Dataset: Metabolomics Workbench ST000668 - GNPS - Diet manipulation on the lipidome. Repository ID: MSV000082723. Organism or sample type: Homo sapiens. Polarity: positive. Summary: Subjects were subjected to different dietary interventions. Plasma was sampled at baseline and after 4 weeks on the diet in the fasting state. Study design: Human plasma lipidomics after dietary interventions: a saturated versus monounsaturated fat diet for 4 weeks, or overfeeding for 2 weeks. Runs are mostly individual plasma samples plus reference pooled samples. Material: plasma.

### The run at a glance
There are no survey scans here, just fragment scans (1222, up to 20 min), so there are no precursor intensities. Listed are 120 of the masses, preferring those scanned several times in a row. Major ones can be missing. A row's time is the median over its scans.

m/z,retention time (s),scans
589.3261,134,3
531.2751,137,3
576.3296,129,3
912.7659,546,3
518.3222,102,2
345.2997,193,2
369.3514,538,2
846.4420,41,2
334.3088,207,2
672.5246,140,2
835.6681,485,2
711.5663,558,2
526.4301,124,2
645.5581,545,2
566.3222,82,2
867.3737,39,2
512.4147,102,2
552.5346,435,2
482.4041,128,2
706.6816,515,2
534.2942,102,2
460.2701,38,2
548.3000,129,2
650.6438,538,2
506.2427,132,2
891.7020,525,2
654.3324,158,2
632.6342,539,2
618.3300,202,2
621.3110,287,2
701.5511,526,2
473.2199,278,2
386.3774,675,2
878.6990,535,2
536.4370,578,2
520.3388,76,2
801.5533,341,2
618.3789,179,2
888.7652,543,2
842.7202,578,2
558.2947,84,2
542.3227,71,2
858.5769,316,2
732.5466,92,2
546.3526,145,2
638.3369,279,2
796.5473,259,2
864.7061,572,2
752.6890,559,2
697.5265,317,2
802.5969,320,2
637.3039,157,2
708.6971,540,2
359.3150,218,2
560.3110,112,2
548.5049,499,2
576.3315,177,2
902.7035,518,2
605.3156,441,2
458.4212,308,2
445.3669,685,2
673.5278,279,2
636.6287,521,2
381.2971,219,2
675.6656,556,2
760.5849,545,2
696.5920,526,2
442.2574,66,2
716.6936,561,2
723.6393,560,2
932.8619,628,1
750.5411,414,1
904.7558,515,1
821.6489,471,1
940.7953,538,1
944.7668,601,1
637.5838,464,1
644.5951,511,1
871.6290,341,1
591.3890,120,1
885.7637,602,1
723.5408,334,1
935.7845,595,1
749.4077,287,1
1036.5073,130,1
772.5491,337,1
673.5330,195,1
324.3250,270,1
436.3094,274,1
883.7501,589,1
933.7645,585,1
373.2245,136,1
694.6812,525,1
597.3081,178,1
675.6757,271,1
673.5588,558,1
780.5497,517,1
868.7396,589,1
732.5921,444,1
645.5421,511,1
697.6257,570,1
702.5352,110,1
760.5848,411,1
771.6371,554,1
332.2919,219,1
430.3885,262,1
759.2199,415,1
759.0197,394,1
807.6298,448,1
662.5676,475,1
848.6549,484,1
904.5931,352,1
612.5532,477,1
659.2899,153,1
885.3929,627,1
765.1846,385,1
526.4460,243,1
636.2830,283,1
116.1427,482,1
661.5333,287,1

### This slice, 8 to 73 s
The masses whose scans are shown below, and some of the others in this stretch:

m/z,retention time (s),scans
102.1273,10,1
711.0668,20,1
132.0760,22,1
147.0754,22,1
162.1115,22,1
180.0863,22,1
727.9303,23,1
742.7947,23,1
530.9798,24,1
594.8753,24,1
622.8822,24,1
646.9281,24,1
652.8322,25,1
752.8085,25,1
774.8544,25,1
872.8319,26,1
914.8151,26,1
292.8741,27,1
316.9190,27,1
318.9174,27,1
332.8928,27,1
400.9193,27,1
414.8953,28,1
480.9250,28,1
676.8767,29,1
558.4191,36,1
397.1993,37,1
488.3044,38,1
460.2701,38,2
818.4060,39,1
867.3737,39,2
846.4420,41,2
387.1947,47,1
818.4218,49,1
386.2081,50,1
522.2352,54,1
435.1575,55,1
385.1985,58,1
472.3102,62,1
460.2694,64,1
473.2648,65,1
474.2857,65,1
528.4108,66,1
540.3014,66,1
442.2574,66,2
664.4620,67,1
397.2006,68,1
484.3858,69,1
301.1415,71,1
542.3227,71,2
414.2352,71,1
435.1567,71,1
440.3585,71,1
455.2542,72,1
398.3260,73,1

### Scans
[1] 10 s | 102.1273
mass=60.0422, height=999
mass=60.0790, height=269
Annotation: Tentative composition C6H16N+. A better scan would help confirm this. Much of the strong signal is not assigned to this ion.

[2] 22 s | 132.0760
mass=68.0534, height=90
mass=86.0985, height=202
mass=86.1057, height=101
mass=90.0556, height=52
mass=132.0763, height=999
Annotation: Tentative composition C4H10N3O2+. A better scan would help confirm this.

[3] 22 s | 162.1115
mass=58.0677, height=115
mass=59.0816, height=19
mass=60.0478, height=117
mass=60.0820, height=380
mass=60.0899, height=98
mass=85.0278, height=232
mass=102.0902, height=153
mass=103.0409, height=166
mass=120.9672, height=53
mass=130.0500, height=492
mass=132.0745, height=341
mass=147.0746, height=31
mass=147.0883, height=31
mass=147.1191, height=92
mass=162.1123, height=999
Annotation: Ion formula C7H16NO3+; adduct and structure open. A better scan would help confirm this.

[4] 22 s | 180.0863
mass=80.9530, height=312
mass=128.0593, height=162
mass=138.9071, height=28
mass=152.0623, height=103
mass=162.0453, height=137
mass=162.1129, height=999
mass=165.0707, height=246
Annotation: Tentative composition C6H14NO5+. Much of the strong signal is not assigned to this ion.

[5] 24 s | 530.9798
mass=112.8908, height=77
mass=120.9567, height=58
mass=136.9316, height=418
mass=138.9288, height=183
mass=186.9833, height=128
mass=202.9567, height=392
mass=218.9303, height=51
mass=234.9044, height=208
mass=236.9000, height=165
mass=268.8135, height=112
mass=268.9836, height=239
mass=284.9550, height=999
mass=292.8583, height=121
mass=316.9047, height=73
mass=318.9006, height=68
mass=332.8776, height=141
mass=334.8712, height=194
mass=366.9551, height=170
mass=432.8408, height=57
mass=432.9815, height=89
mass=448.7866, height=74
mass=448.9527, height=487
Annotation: Likely inorganic or metal-containing ion. (p = 0.80)

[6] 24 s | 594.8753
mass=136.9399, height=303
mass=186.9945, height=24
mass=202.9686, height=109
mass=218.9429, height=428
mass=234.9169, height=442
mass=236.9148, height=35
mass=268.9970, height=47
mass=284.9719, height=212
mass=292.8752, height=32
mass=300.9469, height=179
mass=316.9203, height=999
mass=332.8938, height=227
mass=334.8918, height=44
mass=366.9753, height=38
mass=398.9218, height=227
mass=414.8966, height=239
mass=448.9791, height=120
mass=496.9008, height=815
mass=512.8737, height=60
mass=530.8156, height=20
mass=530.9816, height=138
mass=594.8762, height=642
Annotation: Likely inorganic or metal-containing ion. (p = 0.80)

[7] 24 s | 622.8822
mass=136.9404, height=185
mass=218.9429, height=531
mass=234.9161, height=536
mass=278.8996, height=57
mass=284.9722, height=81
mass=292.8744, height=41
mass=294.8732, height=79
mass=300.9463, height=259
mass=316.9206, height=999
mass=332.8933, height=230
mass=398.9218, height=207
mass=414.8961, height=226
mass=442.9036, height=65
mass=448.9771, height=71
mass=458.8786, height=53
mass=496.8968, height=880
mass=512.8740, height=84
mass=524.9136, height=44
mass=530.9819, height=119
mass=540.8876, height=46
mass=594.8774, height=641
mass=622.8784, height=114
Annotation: Likely inorganic or metal-containing ion. (p = 0.65)

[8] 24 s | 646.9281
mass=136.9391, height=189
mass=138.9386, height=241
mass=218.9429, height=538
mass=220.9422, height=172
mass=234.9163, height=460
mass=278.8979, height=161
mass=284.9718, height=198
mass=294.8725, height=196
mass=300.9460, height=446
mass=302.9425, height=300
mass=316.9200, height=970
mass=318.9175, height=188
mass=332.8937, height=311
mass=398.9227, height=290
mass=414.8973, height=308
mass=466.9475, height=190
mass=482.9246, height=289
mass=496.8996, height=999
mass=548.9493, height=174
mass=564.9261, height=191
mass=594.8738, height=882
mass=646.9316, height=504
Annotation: Likely inorganic or metal-containing ion. (p = 0.80)

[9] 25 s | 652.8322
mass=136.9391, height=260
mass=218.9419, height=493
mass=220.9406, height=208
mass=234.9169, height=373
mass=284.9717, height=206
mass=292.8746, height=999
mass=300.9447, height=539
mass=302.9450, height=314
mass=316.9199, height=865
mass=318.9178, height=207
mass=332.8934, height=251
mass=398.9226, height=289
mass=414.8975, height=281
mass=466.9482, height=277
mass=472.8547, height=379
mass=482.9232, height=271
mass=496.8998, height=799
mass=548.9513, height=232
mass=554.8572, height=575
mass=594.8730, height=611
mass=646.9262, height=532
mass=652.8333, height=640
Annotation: Likely inorganic or metal-containing ion. A better scan would help confirm this. (p = 0.76)

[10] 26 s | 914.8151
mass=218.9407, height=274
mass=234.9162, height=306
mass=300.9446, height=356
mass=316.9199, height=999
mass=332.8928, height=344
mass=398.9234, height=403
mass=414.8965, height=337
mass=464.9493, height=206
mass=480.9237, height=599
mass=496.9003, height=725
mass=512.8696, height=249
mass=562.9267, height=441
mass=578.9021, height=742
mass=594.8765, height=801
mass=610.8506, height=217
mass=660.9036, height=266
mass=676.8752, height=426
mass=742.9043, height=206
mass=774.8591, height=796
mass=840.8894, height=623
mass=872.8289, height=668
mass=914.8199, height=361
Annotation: Tentative composition C58H108NO6+. A better scan would help confirm this. Much of the strong signal is not assigned to this ion.

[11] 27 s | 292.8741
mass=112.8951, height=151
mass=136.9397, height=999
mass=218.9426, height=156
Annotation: Reads as salt cluster ion (C2H6O6ClPNaK2+). (p = 0.95)

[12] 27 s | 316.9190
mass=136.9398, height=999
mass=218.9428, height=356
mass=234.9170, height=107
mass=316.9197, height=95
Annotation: Reads as salt cluster ion (C4H9O8PNaK2+). (p = 0.97)

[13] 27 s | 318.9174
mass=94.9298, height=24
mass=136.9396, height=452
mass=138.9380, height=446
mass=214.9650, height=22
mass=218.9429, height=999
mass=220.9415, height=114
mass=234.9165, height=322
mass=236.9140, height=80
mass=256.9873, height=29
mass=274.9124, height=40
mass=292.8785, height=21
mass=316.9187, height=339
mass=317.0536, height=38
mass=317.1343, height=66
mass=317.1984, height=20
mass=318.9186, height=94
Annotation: Likely inorganic or metal-containing ion. (p = 0.80)

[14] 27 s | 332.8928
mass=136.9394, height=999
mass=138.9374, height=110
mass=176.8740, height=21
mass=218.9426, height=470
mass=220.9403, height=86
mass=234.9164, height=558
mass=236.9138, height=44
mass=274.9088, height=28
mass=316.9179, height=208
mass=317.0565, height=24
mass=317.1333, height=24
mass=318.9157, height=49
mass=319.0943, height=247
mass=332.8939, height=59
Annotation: Likely inorganic or metal-containing ion. (p = 0.80)

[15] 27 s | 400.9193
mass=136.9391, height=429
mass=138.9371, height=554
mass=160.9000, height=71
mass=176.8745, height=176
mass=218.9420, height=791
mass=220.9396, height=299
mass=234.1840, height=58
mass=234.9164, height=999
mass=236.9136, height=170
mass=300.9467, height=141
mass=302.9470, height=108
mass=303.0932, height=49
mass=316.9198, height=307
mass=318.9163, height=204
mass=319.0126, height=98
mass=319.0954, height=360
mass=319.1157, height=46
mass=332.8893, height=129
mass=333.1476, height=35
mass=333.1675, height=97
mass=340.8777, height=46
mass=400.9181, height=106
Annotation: Likely inorganic or metal-containing ion. (p = 0.80)

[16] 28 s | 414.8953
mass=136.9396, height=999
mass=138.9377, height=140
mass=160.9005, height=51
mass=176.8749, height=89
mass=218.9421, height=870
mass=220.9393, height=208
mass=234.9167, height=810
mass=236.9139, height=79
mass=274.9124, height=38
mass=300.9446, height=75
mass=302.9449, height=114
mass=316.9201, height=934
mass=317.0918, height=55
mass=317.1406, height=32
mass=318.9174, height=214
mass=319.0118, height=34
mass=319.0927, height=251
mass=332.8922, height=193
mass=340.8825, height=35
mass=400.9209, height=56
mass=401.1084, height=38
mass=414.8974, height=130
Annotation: Likely inorganic or metal-containing ion. (p = 0.80)

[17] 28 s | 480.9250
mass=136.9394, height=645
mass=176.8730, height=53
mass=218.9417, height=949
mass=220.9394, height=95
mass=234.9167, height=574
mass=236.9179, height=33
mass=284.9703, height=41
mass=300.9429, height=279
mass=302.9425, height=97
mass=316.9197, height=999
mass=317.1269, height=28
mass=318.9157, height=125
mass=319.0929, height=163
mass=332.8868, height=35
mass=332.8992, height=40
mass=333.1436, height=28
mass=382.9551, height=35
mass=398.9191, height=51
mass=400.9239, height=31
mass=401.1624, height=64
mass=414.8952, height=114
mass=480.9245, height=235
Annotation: Likely inorganic or metal-containing ion. (p = 0.80)

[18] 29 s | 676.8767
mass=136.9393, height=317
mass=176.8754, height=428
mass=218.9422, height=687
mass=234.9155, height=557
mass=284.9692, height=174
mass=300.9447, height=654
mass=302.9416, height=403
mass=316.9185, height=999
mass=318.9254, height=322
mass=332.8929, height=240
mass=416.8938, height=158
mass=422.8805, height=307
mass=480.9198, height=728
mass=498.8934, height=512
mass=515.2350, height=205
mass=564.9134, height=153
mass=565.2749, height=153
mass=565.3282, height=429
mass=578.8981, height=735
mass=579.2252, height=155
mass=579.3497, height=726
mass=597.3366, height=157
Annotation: Likely inorganic or metal-containing ion. (p = 0.65)

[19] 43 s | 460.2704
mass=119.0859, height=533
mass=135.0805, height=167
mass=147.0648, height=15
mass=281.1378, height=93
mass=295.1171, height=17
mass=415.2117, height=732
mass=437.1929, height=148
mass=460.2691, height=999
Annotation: Tentative composition C26H38NO6+. (p = 0.59).
Annotated peaks: 119.0859: C9H11+ | 135.0805: C9H11O+ | 281.1378: C15H21O5+ (C11H17NO lost) | 415.2117: C24H31O6+ (C2H7N lost) | 460.2691: precursor

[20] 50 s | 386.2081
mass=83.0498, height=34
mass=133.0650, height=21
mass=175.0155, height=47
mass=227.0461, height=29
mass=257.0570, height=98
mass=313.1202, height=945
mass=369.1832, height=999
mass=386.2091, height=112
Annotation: Tentative composition C19H33NO5P+. (p = 0.57).
Annotated peaks: 175.0155: C6H8O4P+ | 257.0570: C11H14O5P+ (C8H19N lost) | 313.1202: C15H22O5P+ (C4H11N lost) | 369.1832: C19H30O5P+ (NH3 lost) | 386.2091: precursor

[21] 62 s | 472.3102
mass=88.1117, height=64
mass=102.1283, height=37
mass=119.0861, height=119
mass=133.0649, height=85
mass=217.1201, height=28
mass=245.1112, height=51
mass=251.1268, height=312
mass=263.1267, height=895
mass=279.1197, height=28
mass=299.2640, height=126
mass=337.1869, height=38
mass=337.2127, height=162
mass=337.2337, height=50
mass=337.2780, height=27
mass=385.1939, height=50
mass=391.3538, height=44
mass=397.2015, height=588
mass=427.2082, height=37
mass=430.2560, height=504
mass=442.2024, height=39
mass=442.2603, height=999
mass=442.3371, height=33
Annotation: Fragments with one fitting formula: 119.0861 C9H11+, 88.1117 C5H14N+.

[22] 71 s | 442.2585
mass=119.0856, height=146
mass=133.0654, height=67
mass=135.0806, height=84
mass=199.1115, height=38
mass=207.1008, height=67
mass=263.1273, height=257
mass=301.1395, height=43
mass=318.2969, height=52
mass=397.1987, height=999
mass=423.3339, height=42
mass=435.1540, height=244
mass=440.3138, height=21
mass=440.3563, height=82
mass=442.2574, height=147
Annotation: Tentative formulas, best first: C26H36NO5+, score 0.62. Under C26H36NO5+: fragments: 397.1987 C24H29O5+, 263.1273 C15H19O4+, 207.1008 C12H15O3+, 135.0806 C9H11O+, 133.0654 C9H9O+, 119.0856 C9H11+.

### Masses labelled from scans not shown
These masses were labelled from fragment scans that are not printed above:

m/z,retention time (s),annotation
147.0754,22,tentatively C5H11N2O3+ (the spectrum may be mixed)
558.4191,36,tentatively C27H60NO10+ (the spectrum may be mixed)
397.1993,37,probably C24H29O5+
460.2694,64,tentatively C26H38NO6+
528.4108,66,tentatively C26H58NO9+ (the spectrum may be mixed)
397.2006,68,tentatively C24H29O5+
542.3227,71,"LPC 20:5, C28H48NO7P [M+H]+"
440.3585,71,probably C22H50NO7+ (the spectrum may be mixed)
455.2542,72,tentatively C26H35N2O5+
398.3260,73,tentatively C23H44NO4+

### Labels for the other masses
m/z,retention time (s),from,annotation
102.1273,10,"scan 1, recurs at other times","tentatively C6H16N+ (the spectrum may be mixed) (perhaps background, or a peak's tail)"
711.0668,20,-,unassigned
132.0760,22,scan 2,tentatively C4H10N3O2+
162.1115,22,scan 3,probably C7H16NO3+
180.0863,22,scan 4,tentatively C6H14NO5+ (the spectrum may be mixed)
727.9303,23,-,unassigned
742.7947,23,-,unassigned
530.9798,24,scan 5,probably an inorganic or metal-containing ion
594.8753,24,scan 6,probably an inorganic or metal-containing ion
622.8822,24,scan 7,probably an inorganic or metal-containing ion
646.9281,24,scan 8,probably an inorganic or metal-containing ion
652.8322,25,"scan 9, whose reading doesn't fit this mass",unassigned
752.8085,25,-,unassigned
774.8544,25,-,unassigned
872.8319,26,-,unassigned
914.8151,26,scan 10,tentatively C58H108NO6+ (the spectrum may be mixed)
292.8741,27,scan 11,probably a salt cluster ion
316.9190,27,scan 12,probably a salt cluster ion
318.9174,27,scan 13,probably an inorganic or metal-containing ion
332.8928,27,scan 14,probably an inorganic or metal-containing ion
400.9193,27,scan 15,probably an inorganic or metal-containing ion
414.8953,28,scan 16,probably an inorganic or metal-containing ion
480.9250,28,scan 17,probably an inorganic or metal-containing ion
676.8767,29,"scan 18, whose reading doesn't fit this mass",unassigned
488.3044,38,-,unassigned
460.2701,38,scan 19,tentatively C26H38NO6+
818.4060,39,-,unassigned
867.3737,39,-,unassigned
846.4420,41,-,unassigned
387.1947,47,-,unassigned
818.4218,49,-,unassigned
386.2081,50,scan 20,tentatively C19H33NO5P+
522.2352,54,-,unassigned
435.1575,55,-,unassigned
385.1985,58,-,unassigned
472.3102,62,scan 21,unassigned
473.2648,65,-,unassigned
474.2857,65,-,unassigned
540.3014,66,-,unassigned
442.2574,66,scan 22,unassigned
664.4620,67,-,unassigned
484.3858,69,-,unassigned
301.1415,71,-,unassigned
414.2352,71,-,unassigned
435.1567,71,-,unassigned